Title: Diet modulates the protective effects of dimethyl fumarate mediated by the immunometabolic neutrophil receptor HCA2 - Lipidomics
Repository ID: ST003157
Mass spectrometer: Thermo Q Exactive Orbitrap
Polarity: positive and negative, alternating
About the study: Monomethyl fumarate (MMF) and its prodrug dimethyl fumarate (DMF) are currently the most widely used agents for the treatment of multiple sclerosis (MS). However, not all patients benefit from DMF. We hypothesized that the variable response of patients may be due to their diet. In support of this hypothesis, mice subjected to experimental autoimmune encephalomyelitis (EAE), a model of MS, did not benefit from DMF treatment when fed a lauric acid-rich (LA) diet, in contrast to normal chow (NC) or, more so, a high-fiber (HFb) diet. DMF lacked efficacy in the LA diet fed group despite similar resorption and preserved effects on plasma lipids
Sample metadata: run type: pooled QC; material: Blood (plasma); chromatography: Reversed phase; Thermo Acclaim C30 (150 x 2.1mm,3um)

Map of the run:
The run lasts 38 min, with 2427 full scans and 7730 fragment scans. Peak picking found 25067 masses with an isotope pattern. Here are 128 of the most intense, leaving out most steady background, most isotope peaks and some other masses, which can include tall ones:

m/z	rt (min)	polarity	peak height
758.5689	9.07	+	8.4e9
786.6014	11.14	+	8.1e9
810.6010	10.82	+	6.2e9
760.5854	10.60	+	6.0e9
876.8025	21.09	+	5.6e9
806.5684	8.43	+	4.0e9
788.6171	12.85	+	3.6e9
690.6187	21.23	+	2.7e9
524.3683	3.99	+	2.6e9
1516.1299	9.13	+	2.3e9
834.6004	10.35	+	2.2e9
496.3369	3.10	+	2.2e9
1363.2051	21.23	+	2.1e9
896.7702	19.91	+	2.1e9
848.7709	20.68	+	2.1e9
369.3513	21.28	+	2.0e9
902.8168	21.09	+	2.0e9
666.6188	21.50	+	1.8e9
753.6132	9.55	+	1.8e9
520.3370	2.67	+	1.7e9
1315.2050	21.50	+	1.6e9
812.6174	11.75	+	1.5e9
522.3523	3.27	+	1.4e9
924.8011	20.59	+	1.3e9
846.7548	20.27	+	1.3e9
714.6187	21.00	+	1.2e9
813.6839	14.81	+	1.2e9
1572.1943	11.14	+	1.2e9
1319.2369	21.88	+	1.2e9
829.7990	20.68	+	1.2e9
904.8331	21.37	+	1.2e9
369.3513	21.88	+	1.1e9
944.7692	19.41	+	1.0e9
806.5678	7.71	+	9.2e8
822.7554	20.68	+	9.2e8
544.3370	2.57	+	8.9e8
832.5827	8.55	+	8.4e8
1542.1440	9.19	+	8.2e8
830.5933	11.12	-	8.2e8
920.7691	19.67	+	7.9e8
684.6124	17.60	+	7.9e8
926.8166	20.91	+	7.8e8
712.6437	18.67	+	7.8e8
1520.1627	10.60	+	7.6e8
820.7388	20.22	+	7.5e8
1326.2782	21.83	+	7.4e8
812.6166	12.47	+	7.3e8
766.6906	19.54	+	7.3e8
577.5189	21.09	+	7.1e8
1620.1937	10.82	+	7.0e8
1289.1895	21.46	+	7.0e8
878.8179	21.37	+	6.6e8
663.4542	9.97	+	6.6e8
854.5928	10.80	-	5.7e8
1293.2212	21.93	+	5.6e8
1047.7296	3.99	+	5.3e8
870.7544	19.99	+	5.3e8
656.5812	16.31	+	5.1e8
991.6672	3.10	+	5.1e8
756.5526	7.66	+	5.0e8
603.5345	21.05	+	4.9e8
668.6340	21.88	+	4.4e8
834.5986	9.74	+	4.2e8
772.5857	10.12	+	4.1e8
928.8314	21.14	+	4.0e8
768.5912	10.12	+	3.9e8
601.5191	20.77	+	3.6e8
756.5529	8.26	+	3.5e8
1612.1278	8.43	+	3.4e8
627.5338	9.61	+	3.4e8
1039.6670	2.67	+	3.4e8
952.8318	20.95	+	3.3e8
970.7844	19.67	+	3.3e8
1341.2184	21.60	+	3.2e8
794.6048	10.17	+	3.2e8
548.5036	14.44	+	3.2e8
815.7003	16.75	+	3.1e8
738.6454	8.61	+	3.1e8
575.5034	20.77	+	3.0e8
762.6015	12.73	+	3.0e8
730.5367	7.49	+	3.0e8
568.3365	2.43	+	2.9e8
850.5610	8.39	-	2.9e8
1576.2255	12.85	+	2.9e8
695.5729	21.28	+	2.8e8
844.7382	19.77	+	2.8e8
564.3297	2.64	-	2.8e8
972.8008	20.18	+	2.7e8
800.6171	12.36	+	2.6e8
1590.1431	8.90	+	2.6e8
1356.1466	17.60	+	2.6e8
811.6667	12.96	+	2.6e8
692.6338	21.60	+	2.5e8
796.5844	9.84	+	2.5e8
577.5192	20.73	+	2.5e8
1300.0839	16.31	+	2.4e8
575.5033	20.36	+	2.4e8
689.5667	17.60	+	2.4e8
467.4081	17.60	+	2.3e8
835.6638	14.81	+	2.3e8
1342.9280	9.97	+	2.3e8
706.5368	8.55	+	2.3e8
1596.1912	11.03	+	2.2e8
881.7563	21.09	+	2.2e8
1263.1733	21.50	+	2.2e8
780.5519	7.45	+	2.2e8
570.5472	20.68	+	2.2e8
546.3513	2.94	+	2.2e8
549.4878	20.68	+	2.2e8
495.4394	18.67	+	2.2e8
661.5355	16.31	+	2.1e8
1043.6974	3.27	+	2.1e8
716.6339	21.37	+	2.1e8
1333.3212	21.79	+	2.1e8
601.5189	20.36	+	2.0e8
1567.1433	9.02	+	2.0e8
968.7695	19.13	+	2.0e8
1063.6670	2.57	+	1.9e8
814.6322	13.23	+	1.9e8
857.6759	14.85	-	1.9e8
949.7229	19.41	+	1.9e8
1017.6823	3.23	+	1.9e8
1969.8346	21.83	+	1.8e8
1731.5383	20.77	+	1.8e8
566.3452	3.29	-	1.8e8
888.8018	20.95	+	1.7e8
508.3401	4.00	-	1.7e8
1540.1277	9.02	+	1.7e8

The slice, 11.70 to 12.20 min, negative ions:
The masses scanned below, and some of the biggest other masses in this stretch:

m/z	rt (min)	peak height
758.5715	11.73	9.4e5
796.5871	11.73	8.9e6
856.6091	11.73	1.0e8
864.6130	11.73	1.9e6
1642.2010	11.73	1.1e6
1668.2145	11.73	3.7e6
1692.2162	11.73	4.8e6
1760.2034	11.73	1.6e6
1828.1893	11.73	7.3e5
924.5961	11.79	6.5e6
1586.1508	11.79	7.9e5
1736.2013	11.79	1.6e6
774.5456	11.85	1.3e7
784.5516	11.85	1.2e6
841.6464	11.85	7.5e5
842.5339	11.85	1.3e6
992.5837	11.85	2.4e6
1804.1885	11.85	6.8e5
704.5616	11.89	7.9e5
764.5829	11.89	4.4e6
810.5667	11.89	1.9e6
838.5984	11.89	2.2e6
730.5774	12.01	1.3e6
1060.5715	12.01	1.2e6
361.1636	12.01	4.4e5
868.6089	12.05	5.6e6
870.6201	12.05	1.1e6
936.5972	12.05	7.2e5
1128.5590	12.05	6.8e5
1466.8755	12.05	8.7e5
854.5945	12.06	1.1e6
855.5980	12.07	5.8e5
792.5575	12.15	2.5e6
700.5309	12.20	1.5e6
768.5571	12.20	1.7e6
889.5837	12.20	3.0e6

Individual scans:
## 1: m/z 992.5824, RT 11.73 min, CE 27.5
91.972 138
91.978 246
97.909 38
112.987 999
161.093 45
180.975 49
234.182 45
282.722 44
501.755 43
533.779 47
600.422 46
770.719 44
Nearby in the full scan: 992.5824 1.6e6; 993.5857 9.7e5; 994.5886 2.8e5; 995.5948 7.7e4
Ion formula probably C51H88NNaO14P-. Another ion of the same compound would help confirm this. Confidence 0.70.
Peak formulas, by exact mass: 112.987 = C2H2NaO4-

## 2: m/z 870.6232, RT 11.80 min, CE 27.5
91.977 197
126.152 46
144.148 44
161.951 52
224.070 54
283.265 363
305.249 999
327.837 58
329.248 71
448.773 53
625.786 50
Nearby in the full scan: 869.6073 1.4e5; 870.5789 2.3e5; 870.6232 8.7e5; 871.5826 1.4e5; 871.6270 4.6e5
Ion C48H89NO10P-, likely [M+HCOO]- of C47H88NO8P; structure open. Confidence 0.96. Class: Glycerophospholipids.
Peak formulas, by exact mass: 224.070 = C7H15NO5P-; 283.265 = C18H35O2-; 305.249 = C20H33O2-; 329.248 = C22H33O2-

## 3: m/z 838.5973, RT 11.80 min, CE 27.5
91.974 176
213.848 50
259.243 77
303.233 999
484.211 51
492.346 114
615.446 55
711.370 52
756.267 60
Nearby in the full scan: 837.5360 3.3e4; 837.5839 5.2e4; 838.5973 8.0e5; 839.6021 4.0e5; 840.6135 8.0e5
Ion C47H85NO9P-, likely [M+HCOO]- of C46H84NO7P; structure open. Confidence 0.72.
Peak formulas, by exact mass: 259.243 = C19H31-; 303.233 = C20H31O2-; 484.211 = C23H35NO8P-; 492.346 = C25H51NO6P-

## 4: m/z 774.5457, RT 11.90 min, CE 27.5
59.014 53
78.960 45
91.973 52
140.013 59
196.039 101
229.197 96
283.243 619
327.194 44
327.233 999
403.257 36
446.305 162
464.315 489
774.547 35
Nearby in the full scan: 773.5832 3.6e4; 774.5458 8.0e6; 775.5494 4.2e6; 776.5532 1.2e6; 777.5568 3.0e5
A weak lead: PE O-40:7, C45H78NO7P, [M-H]-. Confidence 0.57.
Peak formulas, by exact mass: 59.014 = C2H3O2-; 78.960 = O3P-; 196.039 = C5H11NO5P-; 229.197 = C17H25-; 283.243 = C21H31-; 327.194 = C14H32O6P-; 446.305 = C23H45NO5P-; 774.547 = precursor

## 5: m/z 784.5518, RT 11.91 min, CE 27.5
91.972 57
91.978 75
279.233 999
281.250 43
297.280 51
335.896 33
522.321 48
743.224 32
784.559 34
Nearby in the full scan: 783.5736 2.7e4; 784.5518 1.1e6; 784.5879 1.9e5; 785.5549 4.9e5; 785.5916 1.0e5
Tentatively CCCCCC=CCC=CCCCCCCCC(=O)OC(COC(=O)CCCCCCCCCCCCCCC)COP(=O)(O)OCCNC(=O)CCC or a related isomer (C43H80NO9P, [M-H]-). Confidence 0.51. Class: Glycerophospholipids.
Candidates for C43H80NO9P [M-H]-, with the chance of each: 0.06 CCCCCC=CCC=CCCCCCCCC(=O)OC(COC(=O)CCCCCCCCCCCCCCC)COP(=O)(O)OCCNC(=O)CCC; 0.06 CCCCCC=CCC=CCCCCCCCC(=O)OC(COC(C)=O)COP(=O)(O)OCCNC(=O)CCCCCCCCCCCCCCCCC; 0.04 CCCCCC=CCC=CCCCCCCCC(=O)OCC(COP(=O)(O)OCCNC(=O)CCCCCCCCCCCCCCCCC)OC(C)=O; 0.84 something else
Peak formulas, by exact mass: 279.233 = C18H31O2-; 281.250 = C18H33O2-; 297.280 = C19H37O2-; 522.321 = C25H49NO8P-; 784.559 = precursor

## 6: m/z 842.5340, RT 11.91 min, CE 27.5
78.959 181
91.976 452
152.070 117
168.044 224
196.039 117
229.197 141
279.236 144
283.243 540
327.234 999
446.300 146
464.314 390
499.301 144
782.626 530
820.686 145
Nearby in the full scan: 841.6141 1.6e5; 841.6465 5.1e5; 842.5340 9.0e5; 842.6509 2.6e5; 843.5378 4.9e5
Appears at about the same time as scan 4, and together they fit one molecule, C45H78NO7P, as [M-H]- there and [M-H+HCOONa]- here. A weak lead: PE O-40:7, C45H78NO7P, [M-H+HCOONa]-. Another ion of the same compound would help confirm this. Confidence 0.53.
Peak formulas, by exact mass: 78.959 = O3P-; 152.070 = C6H11NNaO2-; 229.197 = C17H25-; 279.236 = C18H31O2-

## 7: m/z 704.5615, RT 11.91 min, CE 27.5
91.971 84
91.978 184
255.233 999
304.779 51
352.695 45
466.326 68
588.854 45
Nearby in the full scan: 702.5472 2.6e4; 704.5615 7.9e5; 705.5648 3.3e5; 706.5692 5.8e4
Ion C39H79NO7P-, likely [M-H]- of C39H80NO7P; structure open. Confidence 0.91. Class: Glycerophospholipids. This scan alone may not settle the call.
Peak formulas, by exact mass: 255.233 = C16H31O2-

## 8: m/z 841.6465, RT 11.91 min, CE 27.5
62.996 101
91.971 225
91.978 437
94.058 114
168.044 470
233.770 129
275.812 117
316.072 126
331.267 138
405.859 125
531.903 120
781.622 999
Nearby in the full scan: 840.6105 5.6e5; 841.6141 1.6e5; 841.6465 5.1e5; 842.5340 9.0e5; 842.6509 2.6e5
The ion is C47H90N2O8P-. Confidence 0.90.
Peak formulas, by exact mass: 168.044 = C4H11NO4P-; 331.267 = C22H35O2-; 781.622 = C45H86N2O6P- (C2H4O2 lost)

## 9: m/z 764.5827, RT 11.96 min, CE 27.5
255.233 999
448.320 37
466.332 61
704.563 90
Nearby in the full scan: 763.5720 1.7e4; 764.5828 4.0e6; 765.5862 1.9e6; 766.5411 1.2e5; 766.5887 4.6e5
Ion C41H83NO9P-, likely [M+HCOO]- of C40H82NO7P; structure open. Confidence 0.98.
Peak formulas, by exact mass: 255.233 = C16H31O2-; 466.332 = C23H49NO6P-; 704.563 = C39H79NO7P- (C2H4O2 lost)

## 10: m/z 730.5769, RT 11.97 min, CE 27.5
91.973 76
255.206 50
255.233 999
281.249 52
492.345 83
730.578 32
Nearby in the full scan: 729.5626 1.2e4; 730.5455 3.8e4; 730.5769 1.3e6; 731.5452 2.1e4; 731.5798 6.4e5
Ion C41H81NO7P-, likely [M-H]- of C41H82NO7P; structure open. Confidence 0.92.
Peak formulas, by exact mass: 255.233 = C16H31O2-; 281.249 = C18H33O2-; 492.345 = C25H51NO6P-; 730.578 = precursor

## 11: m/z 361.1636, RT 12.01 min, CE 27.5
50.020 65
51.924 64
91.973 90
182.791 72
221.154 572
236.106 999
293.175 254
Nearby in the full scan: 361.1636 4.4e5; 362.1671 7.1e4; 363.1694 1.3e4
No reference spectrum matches. Ranked ion formulas (unconfirmed): C20H25O6-, score 0.22.

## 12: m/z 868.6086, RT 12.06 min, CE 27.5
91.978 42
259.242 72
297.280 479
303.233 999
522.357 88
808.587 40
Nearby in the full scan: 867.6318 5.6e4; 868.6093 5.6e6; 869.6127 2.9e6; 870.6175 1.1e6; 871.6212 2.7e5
Level 3: PC 19:0_20:4 | C47H86NO8P | [M+HCOO]-.
Peak formulas, by exact mass: 259.242 = C19H31-; 297.280 = C19H37O2-; 303.233 = C20H31O2-; 522.357 = C26H53NO7P-; 808.587 = C46H83NO8P- (C2H4O2 lost)

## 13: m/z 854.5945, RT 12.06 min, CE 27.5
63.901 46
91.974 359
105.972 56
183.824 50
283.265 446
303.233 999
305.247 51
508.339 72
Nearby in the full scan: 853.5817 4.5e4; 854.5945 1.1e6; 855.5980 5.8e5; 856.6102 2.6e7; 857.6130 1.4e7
The ion is C47H85NO10P-. Confidence 0.94. Class: Glycerophospholipids. This scan alone may not settle the call.
Peak formulas, by exact mass: 283.265 = C18H35O2-; 303.233 = C20H31O2-; 508.339 = C25H51NO7P-

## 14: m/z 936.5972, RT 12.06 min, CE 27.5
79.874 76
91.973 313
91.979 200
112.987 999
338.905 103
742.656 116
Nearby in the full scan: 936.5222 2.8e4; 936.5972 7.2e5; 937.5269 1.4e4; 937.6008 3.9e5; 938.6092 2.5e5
Elutes with scan 12, and the two masses fit one molecule, C47H86NO8P, as [M+HCOO]- there and [M+HCOO+HCOONa]- here. So this ion is probably C49H88NNaO12P-.
Peak formulas, by exact mass: 112.987 = C2H2NaO4-

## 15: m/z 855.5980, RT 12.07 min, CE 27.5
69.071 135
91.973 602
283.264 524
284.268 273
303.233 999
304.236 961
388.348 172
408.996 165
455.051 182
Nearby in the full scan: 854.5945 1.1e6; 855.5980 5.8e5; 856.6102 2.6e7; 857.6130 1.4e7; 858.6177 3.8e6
Ion formula probably C47H85NO10P-. What was isolated is the M+1 isotope of that ion.

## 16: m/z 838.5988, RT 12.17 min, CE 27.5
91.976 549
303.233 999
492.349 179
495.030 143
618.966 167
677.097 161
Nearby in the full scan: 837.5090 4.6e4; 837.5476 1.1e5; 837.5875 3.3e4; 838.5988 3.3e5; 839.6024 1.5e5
Ion C47H85NO9P-, likely [M+HCOO]- of C46H84NO7P; structure open. Confidence 0.76. Class: Glycerophospholipids.
Peak formulas, by exact mass: 303.233 = C20H31O2-; 492.349 = C25H51NO6P-

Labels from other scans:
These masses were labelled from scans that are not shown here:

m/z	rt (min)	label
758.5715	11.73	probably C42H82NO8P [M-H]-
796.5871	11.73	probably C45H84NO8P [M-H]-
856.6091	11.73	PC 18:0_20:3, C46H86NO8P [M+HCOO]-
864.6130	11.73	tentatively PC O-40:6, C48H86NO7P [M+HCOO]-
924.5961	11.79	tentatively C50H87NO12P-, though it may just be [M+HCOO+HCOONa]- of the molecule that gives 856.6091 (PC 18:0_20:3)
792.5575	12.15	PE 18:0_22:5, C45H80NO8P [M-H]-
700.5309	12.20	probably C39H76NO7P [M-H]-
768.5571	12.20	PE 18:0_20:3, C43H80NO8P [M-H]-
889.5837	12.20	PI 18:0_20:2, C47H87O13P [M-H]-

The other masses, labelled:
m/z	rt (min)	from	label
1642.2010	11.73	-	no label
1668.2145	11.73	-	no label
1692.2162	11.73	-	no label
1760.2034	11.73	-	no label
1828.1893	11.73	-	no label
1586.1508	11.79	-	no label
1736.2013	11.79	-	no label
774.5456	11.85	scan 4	tentatively PE O-40:7, C45H78NO7P [M-H]-
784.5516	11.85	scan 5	tentatively CCCCCC=CCC=CCCCCCCCC(=O)OC(COC(=O)CCCCCCCCCCCCCCC)COP(=O)(O)OCCNC(=O)CCC or an isomer, C43H80NO9P [M-H]-
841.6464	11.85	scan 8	C47H90N2O8P-
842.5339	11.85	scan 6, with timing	probably [M-H+HCOONa]- of the molecule that gives 774.5456 (tentatively PE O-40:7)
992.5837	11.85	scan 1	tentatively C51H88NNaO14P-
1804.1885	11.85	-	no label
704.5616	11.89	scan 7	probably C39H80NO7P [M-H]-
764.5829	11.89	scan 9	probably C40H82NO7P [M+HCOO]-
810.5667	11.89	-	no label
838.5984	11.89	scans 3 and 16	probably C46H84NO7P [M+HCOO]-
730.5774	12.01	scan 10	probably C41H82NO7P [M-H]-
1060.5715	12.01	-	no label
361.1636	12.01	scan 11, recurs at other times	no label (perhaps background, or a peak's tail)
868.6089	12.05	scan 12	PC 19:0_20:4, C47H86NO8P [M+HCOO]-
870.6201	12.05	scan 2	probably C47H88NO8P [M+HCOO]-
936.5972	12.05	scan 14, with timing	probably [M+HCOO+HCOONa]- of the molecule that gives 868.6089 (PC 19:0_20:4)
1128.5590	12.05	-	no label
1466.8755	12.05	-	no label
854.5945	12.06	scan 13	probably C47H85NO10P-
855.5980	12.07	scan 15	perhaps an isotope peak of C47H85NO10P-

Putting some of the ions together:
- At 11.85 min, 2 masses probably come from one molecule, tentatively PE O-40:7 (C45H78NO7P): 774.5456 [M-H]- and 842.5339 [M-H+HCOONa]-.
- At 12.05 min, 2 masses probably come from one molecule, PC 19:0_20:4 (C47H86NO8P): 868.6089 [M+HCOO]- and 936.5972 [M+HCOO+HCOONa]-.